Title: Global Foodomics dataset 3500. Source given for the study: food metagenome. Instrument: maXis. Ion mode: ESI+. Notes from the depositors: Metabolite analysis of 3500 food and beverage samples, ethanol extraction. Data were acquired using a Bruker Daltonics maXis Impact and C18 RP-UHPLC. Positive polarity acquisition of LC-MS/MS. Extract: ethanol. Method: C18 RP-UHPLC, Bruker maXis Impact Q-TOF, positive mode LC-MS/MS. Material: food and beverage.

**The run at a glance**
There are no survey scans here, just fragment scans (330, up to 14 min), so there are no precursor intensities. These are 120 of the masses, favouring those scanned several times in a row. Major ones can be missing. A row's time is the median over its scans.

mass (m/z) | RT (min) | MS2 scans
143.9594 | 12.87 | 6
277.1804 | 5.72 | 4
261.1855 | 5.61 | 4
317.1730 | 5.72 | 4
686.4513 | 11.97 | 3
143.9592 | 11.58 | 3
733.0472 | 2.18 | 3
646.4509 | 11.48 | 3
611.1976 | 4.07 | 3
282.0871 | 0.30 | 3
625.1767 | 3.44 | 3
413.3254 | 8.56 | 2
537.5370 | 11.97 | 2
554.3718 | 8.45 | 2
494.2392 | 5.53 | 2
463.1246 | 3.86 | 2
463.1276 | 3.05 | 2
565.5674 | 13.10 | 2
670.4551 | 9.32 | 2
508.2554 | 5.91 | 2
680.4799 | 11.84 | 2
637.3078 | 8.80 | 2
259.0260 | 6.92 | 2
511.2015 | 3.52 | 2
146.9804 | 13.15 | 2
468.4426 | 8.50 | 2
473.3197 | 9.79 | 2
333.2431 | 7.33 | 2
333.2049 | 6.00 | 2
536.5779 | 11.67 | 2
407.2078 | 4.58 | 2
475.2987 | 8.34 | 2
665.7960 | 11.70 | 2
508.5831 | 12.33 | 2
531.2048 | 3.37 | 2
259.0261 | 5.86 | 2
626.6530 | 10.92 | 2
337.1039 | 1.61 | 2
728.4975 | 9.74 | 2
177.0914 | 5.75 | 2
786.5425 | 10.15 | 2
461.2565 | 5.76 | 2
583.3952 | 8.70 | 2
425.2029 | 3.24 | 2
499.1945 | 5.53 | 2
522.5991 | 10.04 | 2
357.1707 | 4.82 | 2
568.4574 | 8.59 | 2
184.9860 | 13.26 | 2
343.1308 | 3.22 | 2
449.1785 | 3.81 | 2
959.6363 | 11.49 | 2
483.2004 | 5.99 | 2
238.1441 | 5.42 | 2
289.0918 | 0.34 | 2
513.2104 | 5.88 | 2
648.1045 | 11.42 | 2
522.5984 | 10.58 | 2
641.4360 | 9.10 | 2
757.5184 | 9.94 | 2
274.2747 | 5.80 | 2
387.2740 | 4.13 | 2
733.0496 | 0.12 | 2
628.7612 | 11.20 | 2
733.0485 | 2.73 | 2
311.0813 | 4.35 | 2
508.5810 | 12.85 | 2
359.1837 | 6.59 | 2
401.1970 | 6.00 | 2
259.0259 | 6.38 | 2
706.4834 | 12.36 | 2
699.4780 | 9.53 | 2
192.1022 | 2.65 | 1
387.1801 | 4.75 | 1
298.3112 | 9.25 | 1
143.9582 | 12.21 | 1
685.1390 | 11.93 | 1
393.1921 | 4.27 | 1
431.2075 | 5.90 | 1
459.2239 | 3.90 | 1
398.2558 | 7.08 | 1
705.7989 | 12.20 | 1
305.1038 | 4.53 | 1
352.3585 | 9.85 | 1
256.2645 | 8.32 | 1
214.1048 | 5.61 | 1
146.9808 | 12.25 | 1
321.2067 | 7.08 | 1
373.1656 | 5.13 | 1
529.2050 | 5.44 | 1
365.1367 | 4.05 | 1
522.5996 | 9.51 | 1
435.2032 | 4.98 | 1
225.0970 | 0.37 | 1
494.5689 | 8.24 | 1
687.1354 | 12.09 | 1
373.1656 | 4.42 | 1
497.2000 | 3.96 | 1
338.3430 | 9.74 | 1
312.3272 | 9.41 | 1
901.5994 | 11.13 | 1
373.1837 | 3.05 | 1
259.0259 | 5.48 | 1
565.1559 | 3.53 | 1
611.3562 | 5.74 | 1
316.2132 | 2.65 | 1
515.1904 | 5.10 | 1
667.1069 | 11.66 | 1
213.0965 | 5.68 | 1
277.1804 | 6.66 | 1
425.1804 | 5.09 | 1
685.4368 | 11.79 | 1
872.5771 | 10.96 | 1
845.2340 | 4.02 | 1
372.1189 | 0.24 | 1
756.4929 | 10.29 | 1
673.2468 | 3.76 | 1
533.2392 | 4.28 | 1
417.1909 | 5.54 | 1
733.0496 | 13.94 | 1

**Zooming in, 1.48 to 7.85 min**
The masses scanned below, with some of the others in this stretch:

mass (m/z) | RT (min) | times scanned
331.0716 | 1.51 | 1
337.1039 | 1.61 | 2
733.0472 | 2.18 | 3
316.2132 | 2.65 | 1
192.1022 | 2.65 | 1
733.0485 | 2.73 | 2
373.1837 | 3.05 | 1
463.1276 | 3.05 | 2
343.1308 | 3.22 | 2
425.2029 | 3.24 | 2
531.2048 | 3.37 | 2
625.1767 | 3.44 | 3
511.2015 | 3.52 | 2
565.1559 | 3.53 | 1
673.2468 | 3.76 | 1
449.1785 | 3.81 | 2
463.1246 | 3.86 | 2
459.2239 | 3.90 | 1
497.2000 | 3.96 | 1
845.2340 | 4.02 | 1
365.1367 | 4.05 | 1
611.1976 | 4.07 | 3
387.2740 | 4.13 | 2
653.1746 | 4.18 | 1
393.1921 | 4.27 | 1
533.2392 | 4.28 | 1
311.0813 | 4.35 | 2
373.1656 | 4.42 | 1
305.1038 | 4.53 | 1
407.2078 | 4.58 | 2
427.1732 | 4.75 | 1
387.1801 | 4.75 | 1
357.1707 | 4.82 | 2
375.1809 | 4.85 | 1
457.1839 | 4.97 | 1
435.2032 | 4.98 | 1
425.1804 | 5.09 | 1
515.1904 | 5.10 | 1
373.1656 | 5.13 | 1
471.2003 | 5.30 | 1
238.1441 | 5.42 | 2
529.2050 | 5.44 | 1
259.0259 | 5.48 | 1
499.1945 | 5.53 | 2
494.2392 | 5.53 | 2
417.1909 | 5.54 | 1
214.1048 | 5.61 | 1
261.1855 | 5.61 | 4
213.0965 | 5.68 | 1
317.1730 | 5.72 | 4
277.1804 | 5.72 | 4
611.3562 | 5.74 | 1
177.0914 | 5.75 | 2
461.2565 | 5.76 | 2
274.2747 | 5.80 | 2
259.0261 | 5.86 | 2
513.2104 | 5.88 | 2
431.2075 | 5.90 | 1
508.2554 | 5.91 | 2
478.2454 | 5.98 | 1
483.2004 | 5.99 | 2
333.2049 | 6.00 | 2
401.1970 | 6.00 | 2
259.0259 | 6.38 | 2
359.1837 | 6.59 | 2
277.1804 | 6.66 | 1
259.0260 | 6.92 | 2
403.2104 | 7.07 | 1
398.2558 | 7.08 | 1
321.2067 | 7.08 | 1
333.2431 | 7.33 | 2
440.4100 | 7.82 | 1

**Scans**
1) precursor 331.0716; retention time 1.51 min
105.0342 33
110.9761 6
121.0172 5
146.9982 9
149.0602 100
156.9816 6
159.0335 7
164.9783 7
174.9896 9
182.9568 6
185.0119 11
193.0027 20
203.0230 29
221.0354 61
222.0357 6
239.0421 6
Reads as calcium adduct ion (CaC12H19O8+). Confidence 0.59.

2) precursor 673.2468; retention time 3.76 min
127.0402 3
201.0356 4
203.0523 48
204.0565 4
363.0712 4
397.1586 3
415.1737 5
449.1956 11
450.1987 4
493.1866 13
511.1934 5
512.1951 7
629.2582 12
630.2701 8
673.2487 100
Tentatively CC1(C)OC2CC(=O)OCC23C1CC(=O)C1(C)C3CCC(C)(C(OC2OC(CO)C(O)C(O)C2O)c2ccoc2)C12OC2C(=O)O or a related isomer (C32H42O14, [M+Na]+). Confidence 0.55.
Peak formulas, by exact mass:
203.0523: C6H12NaO6+
363.0712: C17H15O9+
415.1737: C21H28NaO7+
511.1934: C26H32NaO9+
629.2582: C31H42NaO12+ (loss of CO2)
673.2487: C32H42NaO14+ precursor

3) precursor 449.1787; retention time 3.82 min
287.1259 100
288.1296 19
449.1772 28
Best ion formula, uncertain: C21H30NaO9+. Confidence 0.72.
Peak formulas, by exact mass:
287.1259: C15H20NaO4+
449.1772: C21H30NaO9+ precursor

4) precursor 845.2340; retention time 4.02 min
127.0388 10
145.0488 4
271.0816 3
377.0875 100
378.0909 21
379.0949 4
Ion formula C36H45O23+; adduct and structure open. Confidence 0.99.
Peak formulas, by exact mass:
127.0388: C6H7O3+
145.0488: C6H9O4+
377.0875: C18H17O9+

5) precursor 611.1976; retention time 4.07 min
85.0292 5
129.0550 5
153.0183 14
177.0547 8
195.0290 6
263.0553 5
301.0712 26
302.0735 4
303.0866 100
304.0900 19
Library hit: Hesperidin; C28H34O15; [M+H]+; C1(O)C(O)C(COC2OC(C)C(O)C(O)C2O)OC(Oc2cc(O)c3c(c2)OC(c2ccc(OC)c(O)c2)CC3=O)C1O. Ambiguous: Neohesperidin (COc1ccc(C2CC(=O)c3c(O)cc(OC4OC(CO)C(O)C(O)C4OC4OC(C)C(O)C(O)C4O)cc3O2)cc1O) fits too.
Peak formulas, by exact mass:
85.0292: C4H5O2+
129.0550: C6H9O3+
153.0183: C7H5O4+
177.0547: C10H9O3+
195.0290: C9H7O5+
263.0553: C13H11O6+
301.0712: C16H13O6+
303.0866: C16H15O6+

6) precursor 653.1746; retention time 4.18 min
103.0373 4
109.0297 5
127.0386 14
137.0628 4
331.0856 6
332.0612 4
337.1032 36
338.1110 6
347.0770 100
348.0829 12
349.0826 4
Ion formula C29H33O17+; adduct and structure open. Confidence 1.00.
Peak formulas, by exact mass:
127.0386: C6H7O3+
347.0770: C17H15O8+

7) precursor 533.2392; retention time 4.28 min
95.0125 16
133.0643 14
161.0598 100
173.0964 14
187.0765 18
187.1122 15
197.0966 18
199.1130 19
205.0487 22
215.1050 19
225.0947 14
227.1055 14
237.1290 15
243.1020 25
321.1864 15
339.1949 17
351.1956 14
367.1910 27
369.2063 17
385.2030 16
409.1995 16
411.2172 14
Ion C28H37O10+, likely [M+H]+ of C28H36O10; structure open. Confidence 0.96.
Peak formulas, by exact mass:
95.0125: C5H3O2+
133.0643: C9H9O+
161.0598: C10H9O2+
173.0964: C12H13O+
187.0765: C12H11O2+
187.1122: C13H15O+
197.0966: C14H13O+
199.1130: C14H15O+
243.1020: C15H15O3+
321.1864: C22H25O2+
339.1949: C22H27O3+
351.1956: C23H27O3+
367.1910: C23H27O4+
369.2063: C23H29O4+
385.2030: C23H29O5+
411.2172: C25H31O5+
Candidates for C28H36O10 [M+H]+, with the chance of each:
Nomilinic acid, CC(=O)OC(CC(=O)O)C1(C)C(C(C)(C)O)CC(=O)C2(C)C1CCC1(C)C(c3ccoc3)OC(=O)C3OC312 (0.48)
CC(=O)OC(C)(C)C1C(=O)CC2(C)C(CCC3(C)C(c4ccoc4)OC(=O)C4OC432)C1(C)C(O)CC(=O)O (0.06)
CC(=O)OC1CC2C(C)(C)OC(=O)CC(O)C2(C)C2C(O)CC3(C)C(c4ccoc4)OC(=O)C4OC43C12C (0.05)
none of these (0.41)

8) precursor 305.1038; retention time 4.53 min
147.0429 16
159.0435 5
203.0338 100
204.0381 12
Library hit: Oxypeucedanin; C16H16O6; [M+H]+; CC(C)(O)C(O)COc1c2ccoc2cc2oc(=O)ccc12.
Peak formulas, by exact mass:
159.0435: C10H7O2+
203.0338: C11H7O4+

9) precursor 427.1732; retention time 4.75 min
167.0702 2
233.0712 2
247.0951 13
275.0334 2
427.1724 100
Best ion formula, uncertain: C22H28NaO7+. Confidence 0.88.
Peak formulas, by exact mass:
167.0702: C9H11O3+
247.0951: C12H16NaO4+
427.1724: C22H28NaO7+ precursor

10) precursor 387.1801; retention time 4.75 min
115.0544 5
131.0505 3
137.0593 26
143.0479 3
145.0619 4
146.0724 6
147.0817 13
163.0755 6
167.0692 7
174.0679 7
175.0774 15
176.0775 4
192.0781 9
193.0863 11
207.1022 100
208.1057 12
Ion formula C22H27O6+; adduct and structure open. Confidence 1.00.
Peak formulas, by exact mass:
115.0544: C9H7+
137.0593: C8H9O2+
163.0755: C10H11O2+
193.0863: C11H13O3+
207.1022: C12H15O3+

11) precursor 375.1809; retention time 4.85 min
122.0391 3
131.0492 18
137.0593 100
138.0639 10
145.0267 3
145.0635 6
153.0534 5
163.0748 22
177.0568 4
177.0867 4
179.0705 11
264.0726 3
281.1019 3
Putatively Hexahydrocurcumin (C21H26O6, [M+H]+): COc1cc(CCC(=O)CC(O)CCc2ccc(O)c(OC)c2)ccc1O.
Peak formulas, by exact mass:
131.0492: C9H7O+
137.0593: C8H9O2+
163.0748: C10H11O2+
179.0705: C10H11O3+

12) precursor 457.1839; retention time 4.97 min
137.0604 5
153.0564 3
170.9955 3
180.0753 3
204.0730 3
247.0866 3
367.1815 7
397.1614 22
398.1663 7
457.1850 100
Ion C23H30NaO8+, likely [M+Na]+ of C23H30O8; structure open. Confidence 0.94.
Peak formulas, by exact mass:
137.0604: C8H9O2+
397.1614: C21H26NaO6+ (loss of C2H4O2)
457.1850: C23H30NaO8+ precursor

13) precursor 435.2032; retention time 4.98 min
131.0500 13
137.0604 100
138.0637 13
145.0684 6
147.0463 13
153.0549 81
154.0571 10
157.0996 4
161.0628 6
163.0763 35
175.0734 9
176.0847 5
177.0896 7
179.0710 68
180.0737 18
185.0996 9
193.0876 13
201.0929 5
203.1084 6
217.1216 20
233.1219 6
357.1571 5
Comes out with scan 12, and the two masses fit one molecule, C23H30O8, as [M+Na]+ there and [M+H]+ here. That would make the ion C23H31O8+.
Peak formulas, by exact mass:
131.0500: C9H7O+
137.0604: C8H9O2+
153.0549: C8H9O3+
163.0763: C10H11O2+
179.0710: C10H11O3+
217.1216: C14H17O2+

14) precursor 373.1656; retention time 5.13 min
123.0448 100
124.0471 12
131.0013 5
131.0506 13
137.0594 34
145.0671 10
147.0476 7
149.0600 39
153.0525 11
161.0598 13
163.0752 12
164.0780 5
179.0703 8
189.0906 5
Ion C21H25O6+, likely [M+H]+ of C21H24O6; structure open. Confidence 0.81.
Peak formulas, by exact mass:
123.0448: C7H7O2+
137.0594: C8H9O2+
149.0600: C9H9O2+
161.0598: C10H9O2+
163.0752: C10H11O2+
179.0703: C10H11O3+
189.0906: C12H13O2+

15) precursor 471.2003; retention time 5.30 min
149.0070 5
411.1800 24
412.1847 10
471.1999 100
Best ion formula, uncertain: C24H32NaO8+. Confidence 0.88.
Candidates for C24H32O8 [M+Na]+, with the chance of each:
Rabdosin B, C=C1C(=O)C23CC1CC(O)C2C1(COC3=O)C(OC(C)=O)CCC(C)(C)C1COC(C)=O (0.35)
Isodojaponin D, C=C1C(=O)C23CC1CCC2C1(COC3=O)C(OC(C)=O)CCC(C)(CO)C1COC(C)=O (0.08)
C=C1C2CCC3C45COC(O)(C(OC(C)=O)C4C(C)(C)C(O)CC5=O)C3(C2)C1OC(C)=O (0.03)
none of these (0.54)

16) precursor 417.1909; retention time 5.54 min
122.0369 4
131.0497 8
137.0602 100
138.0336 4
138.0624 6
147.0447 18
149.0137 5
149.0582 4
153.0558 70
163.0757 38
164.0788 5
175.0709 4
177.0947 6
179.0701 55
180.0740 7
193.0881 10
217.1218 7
Ion formula C23H29O7+; adduct and structure open. Confidence 1.00.
Peak formulas, by exact mass:
131.0497: C9H7O+
137.0602: C8H9O2+
147.0447: C9H7O2+
163.0757: C10H11O2+
179.0701: C10H11O3+
217.1218: C14H17O2+

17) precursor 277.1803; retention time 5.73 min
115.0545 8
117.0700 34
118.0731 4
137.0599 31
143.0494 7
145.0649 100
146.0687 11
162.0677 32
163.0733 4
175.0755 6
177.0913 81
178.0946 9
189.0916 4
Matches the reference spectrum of 6-Gingerol. Formula C17H26O4, ion [M+H-H2O]+, structure CCCCCC(O)CC(=O)CCc1ccc(O)c(OC)c1.
Peak formulas, by exact mass:
115.0545: C9H7+
117.0700: C9H9+
137.0599: C8H9O2+
143.0494: C10H7O+
145.0649: C10H9O+
162.0677: C10H10O2+•
175.0755: C11H11O2+
177.0913: C11H13O2+
189.0916: C12H13O2+ (loss of C5H12O)

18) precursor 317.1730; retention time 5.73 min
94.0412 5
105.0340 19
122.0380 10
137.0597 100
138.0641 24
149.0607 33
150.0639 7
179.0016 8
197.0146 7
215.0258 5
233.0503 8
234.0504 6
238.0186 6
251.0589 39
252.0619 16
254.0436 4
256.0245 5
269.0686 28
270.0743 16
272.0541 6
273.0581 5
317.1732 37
Ion C17H26NaO4+, likely [M+Na]+ of C17H26O4; structure open. Confidence 0.92.
Peak formulas, by exact mass:
105.0340: C7H5O+
137.0597: C8H9O2+
149.0607: C9H9O2+
317.1732: C17H26NaO4+ precursor
Candidates for C17H26O4 [M+Na]+, with the chance of each:
6-Gingerol, CCCCCC(O)CC(=O)CCc1ccc(O)c(OC)c1 (0.16)
Nordihydrocapsiate, COc1cc(COC(=O)CCCCCC(C)C)ccc1O (0.08)
(4-hydroxy-3-methoxyphenyl)methyl nonanoate, CCCCCCCCC(=O)OCc1ccc(O)c(OC)c1 (0.04)
none of these (0.72)

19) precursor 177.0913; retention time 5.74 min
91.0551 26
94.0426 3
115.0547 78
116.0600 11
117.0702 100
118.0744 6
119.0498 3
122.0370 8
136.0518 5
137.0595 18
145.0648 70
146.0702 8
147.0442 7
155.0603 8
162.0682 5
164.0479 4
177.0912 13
Ion formula C11H13O2+; adduct and structure open. Confidence 1.00.
Peak formulas, by exact mass:
91.0551: C7H7+ (loss of C4H6O2)
115.0547: C9H7+ (loss of C2H6O2)
117.0702: C9H9+ (loss of C2H4O2)
137.0595: C8H9O2+ (loss of C3H4)
145.0648: C10H9O+ (loss of CH4O)
147.0442: C9H7O2+ (loss of C2H6)
177.0912: C11H13O2+ precursor

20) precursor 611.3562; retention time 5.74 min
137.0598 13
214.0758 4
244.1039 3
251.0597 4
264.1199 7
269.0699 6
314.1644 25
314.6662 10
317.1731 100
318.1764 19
Comes out with scan 17, and together they fit one molecule, C17H26O4, as [M+H-H2O]+ there and [2M+Na]+ here. That would make the ion C34H52NaO8+.
Peak formulas, by exact mass:
137.0598: C8H9O2+
317.1731: C17H26NaO4+

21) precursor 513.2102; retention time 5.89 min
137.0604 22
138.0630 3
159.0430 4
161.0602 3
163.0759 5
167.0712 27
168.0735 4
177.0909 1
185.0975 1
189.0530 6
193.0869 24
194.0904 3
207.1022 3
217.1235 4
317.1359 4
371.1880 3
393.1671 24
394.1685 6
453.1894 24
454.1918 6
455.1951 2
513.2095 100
Tentatively COc1cc(CCC(CC(CCc2cc(OC)c(O)c(OC)c2)OC(C)=O)OC(C)=O)ccc1O (C26H34O9, [M+Na]+). Confidence 0.65.
Peak formulas, by exact mass:
137.0604: C8H9O2+
161.0602: C10H9O2+
163.0759: C10H11O2+
167.0712: C9H11O3+
177.0909: C11H13O2+
189.0530: C9H10NaO3+
193.0869: C11H13O3+
207.1022: C12H15O3+
217.1235: C14H17O2+
317.1359: C16H22NaO5+
393.1671: C22H26NaO5+
453.1894: C24H30NaO7+ (loss of C2H4O2)
513.2095: C26H34NaO9+ precursor
Candidates for C26H34O9 [M+Na]+, with the chance of each:
COc1cc(CCC(CC(CCc2cc(OC)c(O)c(OC)c2)OC(C)=O)OC(C)=O)ccc1O (0.65)
none of these (0.35)

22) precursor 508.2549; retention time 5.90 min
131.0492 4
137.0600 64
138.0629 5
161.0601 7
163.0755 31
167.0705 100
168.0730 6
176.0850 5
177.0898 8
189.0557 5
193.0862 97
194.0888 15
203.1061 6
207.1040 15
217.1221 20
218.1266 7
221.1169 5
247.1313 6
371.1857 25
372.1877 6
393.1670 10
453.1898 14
Appears at about the same time as scan 21, and the two masses fit one molecule, C26H34O9, as [M+Na]+ there and [M+NH4]+ here. Tentatively COc1cc(CCC(CC(CCc2cc(OC)c(O)c(OC)c2)OC(C)=O)OC(C)=O)ccc1O (C26H34O9, [M+NH4]+). Confidence 0.55.
Peak formulas, by exact mass:
131.0492: C9H7O+
137.0600: C8H9O2+
161.0601: C10H9O2+
163.0755: C10H11O2+
167.0705: C9H11O3+
189.0557: C11H9O3+
193.0862: C11H13O3+
203.1061: C13H15O2+
207.1040: C15H13N+•
217.1221: C14H17O2+
221.1169: C13H17O3+
371.1857: C22H27O5+
Candidates for C26H34O9 [M+NH4]+, with the chance of each:
COc1cc(CCC(CC(CCc2cc(OC)c(O)c(OC)c2)OC(C)=O)OC(C)=O)ccc1O (0.55)
none of these (0.45)

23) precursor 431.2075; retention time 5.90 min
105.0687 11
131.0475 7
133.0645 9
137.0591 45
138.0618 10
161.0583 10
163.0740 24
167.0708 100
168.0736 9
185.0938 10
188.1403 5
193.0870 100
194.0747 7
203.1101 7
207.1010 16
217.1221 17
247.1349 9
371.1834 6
Ion formula C24H31O7+; adduct and structure open. Confidence 1.00.
Peak formulas, by exact mass:
133.0645: C9H9O+
137.0591: C8H9O2+
167.0708: C9H11O3+
193.0870: C11H13O3+
207.1010: C12H15O3+
217.1221: C14H17O2+

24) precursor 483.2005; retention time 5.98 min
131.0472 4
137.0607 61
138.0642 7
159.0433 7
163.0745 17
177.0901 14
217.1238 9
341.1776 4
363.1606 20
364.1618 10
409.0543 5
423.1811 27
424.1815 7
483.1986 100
Tentatively Diacetoxy-1,7-bis-(4-hydroxy-3-methoxy-phenyl)heptane, COc1cc(CCC(CC(CCc2ccc(O)c(OC)c2)OC(C)=O)OC(C)=O)ccc1O (C25H32O8, [M+Na]+). Another ion of the same compound would help confirm this. Confidence 0.54.
Peak formulas, by exact mass:
131.0472: C7H8NaO+
137.0607: C8H9O2+
159.0433: C10H7O2+
363.1606: C23H23O4+
423.1811: C25H27O6+
483.1986: C25H32NaO8+ precursor

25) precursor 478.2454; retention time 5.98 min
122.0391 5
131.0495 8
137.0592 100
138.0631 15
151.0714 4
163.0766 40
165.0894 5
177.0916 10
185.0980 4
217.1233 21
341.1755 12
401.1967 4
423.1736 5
Comes out with scan 24, and together they fit one molecule, C25H32O8, as [M+Na]+ there and [M+NH4]+ here. Tentatively Diacetoxy-1,7-bis-(4-hydroxy-3-methoxy-phenyl)heptane, COc1cc(CCC(CC(CCc2ccc(O)c(OC)c2)OC(C)=O)OC(C)=O)ccc1O (C25H32O8, [M+NH4]+). Confidence 0.59.
Peak formulas, by exact mass:
131.0495: C9H7O+
137.0592: C8H9O2+
177.0916: C11H13O2+
217.1233: C14H17O2+
341.1755: C21H25O4+
401.1967: C23H29O6+ (loss of C2H7NO2)
Candidates for C25H32O8 [M+NH4]+, with the chance of each:
Diacetoxy-1,7-bis-(4-hydroxy-3-methoxy-phenyl)heptane, COc1cc(CCC(CC(CCc2ccc(O)c(OC)c2)OC(C)=O)OC(C)=O)ccc1O (0.59)
none of these (0.41)

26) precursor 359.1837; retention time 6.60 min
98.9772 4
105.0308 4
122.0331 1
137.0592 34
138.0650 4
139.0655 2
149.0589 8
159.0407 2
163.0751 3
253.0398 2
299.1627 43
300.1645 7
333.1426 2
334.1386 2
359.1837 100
Ion C19H28NaO5+, likely [M+Na]+ of C19H28O5; structure open. Confidence 0.98.
Peak formulas, by exact mass:
105.0308: C5H6NaO+
137.0592: C8H9O2+
149.0589: C9H9O2+
163.0751: C10H11O2+
299.1627: C17H24NaO3+ (loss of C2H4O2)
359.1837: C19H28NaO5+ precursor
Candidates for C19H28O5 [M+Na]+, with the chance of each:
[6]-Gingerol monoacetate, CCCCCC(CC(=O)CCc1ccc(O)c(OC)c1)OC(C)=O (0.43)
none of these (0.57)

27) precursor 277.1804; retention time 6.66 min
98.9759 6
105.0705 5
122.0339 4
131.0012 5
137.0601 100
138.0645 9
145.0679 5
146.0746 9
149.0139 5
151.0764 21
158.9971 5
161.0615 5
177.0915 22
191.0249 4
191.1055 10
Best ion formula, uncertain: C17H25O3+. This spectrum alone may not be enough to confirm it. Confidence 0.73.
Peak formulas, by exact mass:
105.0705: C8H9+
137.0601: C8H9O2+
151.0764: C9H11O2+
177.0915: C11H13O2+

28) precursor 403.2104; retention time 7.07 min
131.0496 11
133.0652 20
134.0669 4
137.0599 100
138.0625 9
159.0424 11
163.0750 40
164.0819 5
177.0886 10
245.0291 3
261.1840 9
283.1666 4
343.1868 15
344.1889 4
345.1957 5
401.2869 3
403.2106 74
Likely Diacetoxy-6-gingerdiol, CCCCCC(CC(CCc1ccc(O)c(OC)c1)OC(C)=O)OC(C)=O or a close isomer (C21H32O6, [M+Na]+). Confidence 0.76.
Peak formulas, by exact mass:
131.0496: C9H7O+
133.0652: C9H9O+
137.0599: C8H9O2+
159.0424: C8H8NaO2+
163.0750: C10H11O2+
177.0886: C9H14NaO2+
403.2106: C21H32NaO6+ precursor

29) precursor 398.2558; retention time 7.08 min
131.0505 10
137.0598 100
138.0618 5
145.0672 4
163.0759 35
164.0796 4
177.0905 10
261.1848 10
Appears at about the same time as scan 28, and the two masses fit one molecule, C21H32O6, as [M+Na]+ there and [M+NH4]+ here. Tentatively Diacetoxy-6-gingerdiol, CCCCCC(CC(CCc1ccc(O)c(OC)c1)OC(C)=O)OC(C)=O or a related isomer (C21H32O6, [M+NH4]+). Confidence 0.65.
Peak formulas, by exact mass:
137.0598: C8H9O2+
163.0759: C10H11O2+
177.0905: C11H13O2+
261.1848: C17H25O2+

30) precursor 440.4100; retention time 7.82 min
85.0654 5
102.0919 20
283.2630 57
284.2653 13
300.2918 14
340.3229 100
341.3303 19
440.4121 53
Ion C27H54NO3+, likely [M+H]+ of C27H53NO3; structure open. Confidence 0.95.
Peak formulas, by exact mass:
85.0654: C5H9O+
102.0919: C5H12NO+
283.2630: C18H35O2+
340.3229: C21H42NO2+
440.4121: C27H54NO3+ precursor
Candidates for C27H53NO3 [M+H]+, with the chance of each:
CCCCCCCCCCCCCCCC(=O)OCCN1C(C)(C)CC(O)CC1(C)C (in silico) (0.20)
none of these (0.80)

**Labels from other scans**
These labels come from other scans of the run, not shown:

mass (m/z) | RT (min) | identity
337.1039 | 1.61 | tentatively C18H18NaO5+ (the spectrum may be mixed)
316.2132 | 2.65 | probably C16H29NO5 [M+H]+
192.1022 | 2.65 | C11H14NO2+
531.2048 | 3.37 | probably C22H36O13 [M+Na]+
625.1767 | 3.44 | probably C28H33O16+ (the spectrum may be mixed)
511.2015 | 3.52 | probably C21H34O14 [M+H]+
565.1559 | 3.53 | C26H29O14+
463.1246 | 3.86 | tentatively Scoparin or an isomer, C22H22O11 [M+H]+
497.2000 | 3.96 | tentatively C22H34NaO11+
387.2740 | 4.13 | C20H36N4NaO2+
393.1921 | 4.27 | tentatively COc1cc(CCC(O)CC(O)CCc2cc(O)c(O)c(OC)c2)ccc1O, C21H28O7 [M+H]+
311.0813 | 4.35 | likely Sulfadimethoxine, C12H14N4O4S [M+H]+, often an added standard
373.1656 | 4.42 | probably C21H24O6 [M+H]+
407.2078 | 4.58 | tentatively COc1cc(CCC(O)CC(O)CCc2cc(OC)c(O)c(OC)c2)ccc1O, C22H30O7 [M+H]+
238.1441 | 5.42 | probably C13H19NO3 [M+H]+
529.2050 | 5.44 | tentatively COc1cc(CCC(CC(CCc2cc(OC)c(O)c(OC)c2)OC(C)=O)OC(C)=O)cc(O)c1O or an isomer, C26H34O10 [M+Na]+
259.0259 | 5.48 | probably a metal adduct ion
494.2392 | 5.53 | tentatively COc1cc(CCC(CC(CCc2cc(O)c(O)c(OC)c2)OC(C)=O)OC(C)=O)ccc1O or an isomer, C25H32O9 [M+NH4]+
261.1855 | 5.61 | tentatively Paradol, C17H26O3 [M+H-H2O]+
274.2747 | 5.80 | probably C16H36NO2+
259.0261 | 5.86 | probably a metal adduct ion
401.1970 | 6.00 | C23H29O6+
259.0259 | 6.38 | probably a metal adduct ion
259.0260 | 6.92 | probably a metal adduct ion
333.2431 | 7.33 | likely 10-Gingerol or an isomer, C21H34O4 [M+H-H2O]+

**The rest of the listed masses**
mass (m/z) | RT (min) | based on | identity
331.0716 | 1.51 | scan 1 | probably a calcium adduct ion
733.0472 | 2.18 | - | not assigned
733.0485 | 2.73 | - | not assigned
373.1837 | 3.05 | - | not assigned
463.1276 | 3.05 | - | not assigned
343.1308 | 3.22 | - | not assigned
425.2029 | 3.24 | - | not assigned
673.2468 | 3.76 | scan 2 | tentatively CC1(C)OC2CC(=O)OCC23C1CC(=O)C1(C)C3CCC(C)(C(OC2OC(CO)C(O)C(O)C2O)c2ccoc2)C12OC2C(=O)O or an isomer, C32H42O14 [M+Na]+
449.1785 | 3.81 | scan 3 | tentatively C21H30NaO9+
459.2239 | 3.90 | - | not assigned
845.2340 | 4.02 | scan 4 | C36H45O23+
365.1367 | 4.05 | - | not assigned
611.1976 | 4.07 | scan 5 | putatively Hesperidin or an isomer, C28H34O15 [M+H]+
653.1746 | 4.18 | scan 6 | C29H33O17+
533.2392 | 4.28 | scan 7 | probably C28H36O10 [M+H]+
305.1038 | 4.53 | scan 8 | putatively Oxypeucedanin, C16H16O6 [M+H]+
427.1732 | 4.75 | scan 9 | tentatively C22H28NaO7+
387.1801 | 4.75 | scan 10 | C22H27O6+
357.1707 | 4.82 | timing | probably [M+H-H2O]+ of the molecule that gives 375.1809 (putatively Hexahydrocurcumin)
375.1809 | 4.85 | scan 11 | putatively Hexahydrocurcumin, C21H26O6 [M+H]+
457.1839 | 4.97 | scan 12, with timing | probably [M+Na]+ of the molecule that gives 435.2032 (C23H30O8)
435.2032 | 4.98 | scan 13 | probably C23H30O8 [M+H]+
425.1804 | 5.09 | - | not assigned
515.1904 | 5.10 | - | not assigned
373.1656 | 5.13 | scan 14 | probably C21H24O6 [M+H]+
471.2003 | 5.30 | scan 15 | tentatively C24H32NaO8+
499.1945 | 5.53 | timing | probably [M+Na]+ of the molecule that gives 494.2392 (C25H32O9)
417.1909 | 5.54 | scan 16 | C23H29O7+
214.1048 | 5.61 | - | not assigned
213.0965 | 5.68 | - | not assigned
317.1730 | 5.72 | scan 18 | probably C17H26O4 [M+Na]+
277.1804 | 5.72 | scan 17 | putatively 6-Gingerol, C17H26O4 [M+H-H2O]+
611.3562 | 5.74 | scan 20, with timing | probably [2M+Na]+ of the molecule that gives 277.1804 (putatively 6-Gingerol)
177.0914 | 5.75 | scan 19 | C11H13O2+
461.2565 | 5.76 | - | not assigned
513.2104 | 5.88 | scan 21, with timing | probably [M+Na]+ of the molecule that gives 508.2554 (C26H34O9)
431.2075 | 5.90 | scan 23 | C24H31O7+
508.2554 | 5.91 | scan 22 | tentatively COc1cc(CCC(CC(CCc2cc(OC)c(O)c(OC)c2)OC(C)=O)OC(C)=O)ccc1O, C26H34O9 [M+NH4]+
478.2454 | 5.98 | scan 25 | tentatively Diacetoxy-1,7-bis-(4-hydroxy-3-methoxy-phenyl)heptane, C25H32O8 [M+NH4]+
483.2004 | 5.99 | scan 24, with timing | probably [M+Na]+ of the molecule that gives 478.2454 (C25H32O8)
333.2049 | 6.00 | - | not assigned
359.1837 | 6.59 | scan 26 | probably C19H28O5 [M+Na]+
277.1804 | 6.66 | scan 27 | tentatively C17H25O3+
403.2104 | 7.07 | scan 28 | likely Diacetoxy-6-gingerdiol or an isomer, C21H32O6 [M+Na]+
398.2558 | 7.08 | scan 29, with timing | probably [M+NH4]+ of the molecule that gives 403.2104 (likely Diacetoxy-6-gingerdiol or an isomer)
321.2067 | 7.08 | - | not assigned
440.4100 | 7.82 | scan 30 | probably C27H53NO3 [M+H]+

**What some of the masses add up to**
- At 4.85 min, 2 masses probably come from one molecule, putatively Hexahydrocurcumin (C21H26O6): 375.1809 [M+H]+ and 357.1707 [M+H-H2O]+.
- At 4.98 min, 2 masses probably come from one molecule, C23H30O8: 435.2032 [M+H]+ and 457.1839 [M+Na]+.
- At 5.53 min, 2 masses probably come from one molecule, tentatively COc1cc(CCC(CC(CCc2cc(O)c(O)c(OC)c2)OC(C)=O)OC(C)=O)ccc1O or an isomer (C25H32O9): 494.2392 [M+NH4]+ and 499.1945 [M+Na]+.
- At 5.72 min, 2 masses probably come from one molecule, putatively 6-Gingerol (C17H26O4): 277.1804 [M+H-H2O]+ and 611.3562 [2M+Na]+.
- At 5.91 min, 2 masses probably come from one molecule, tentatively COc1cc(CCC(CC(CCc2cc(OC)c(O)c(OC)c2)OC(C)=O)OC(C)=O)ccc1O (C26H34O9): 508.2554 [M+NH4]+ and 513.2104 [M+Na]+.
- At 5.98 min, 2 masses probably come from one molecule, tentatively Diacetoxy-1,7-bis-(4-hydroxy-3-methoxy-phenyl)heptane (C25H32O8): 478.2454 [M+NH4]+ and 483.2004 [M+Na]+.
- At 7.07 min, 2 masses probably come from one molecule, likely Diacetoxy-6-gingerdiol or an isomer (C21H32O6): 403.2104 [M+Na]+ and 398.2558 [M+NH4]+.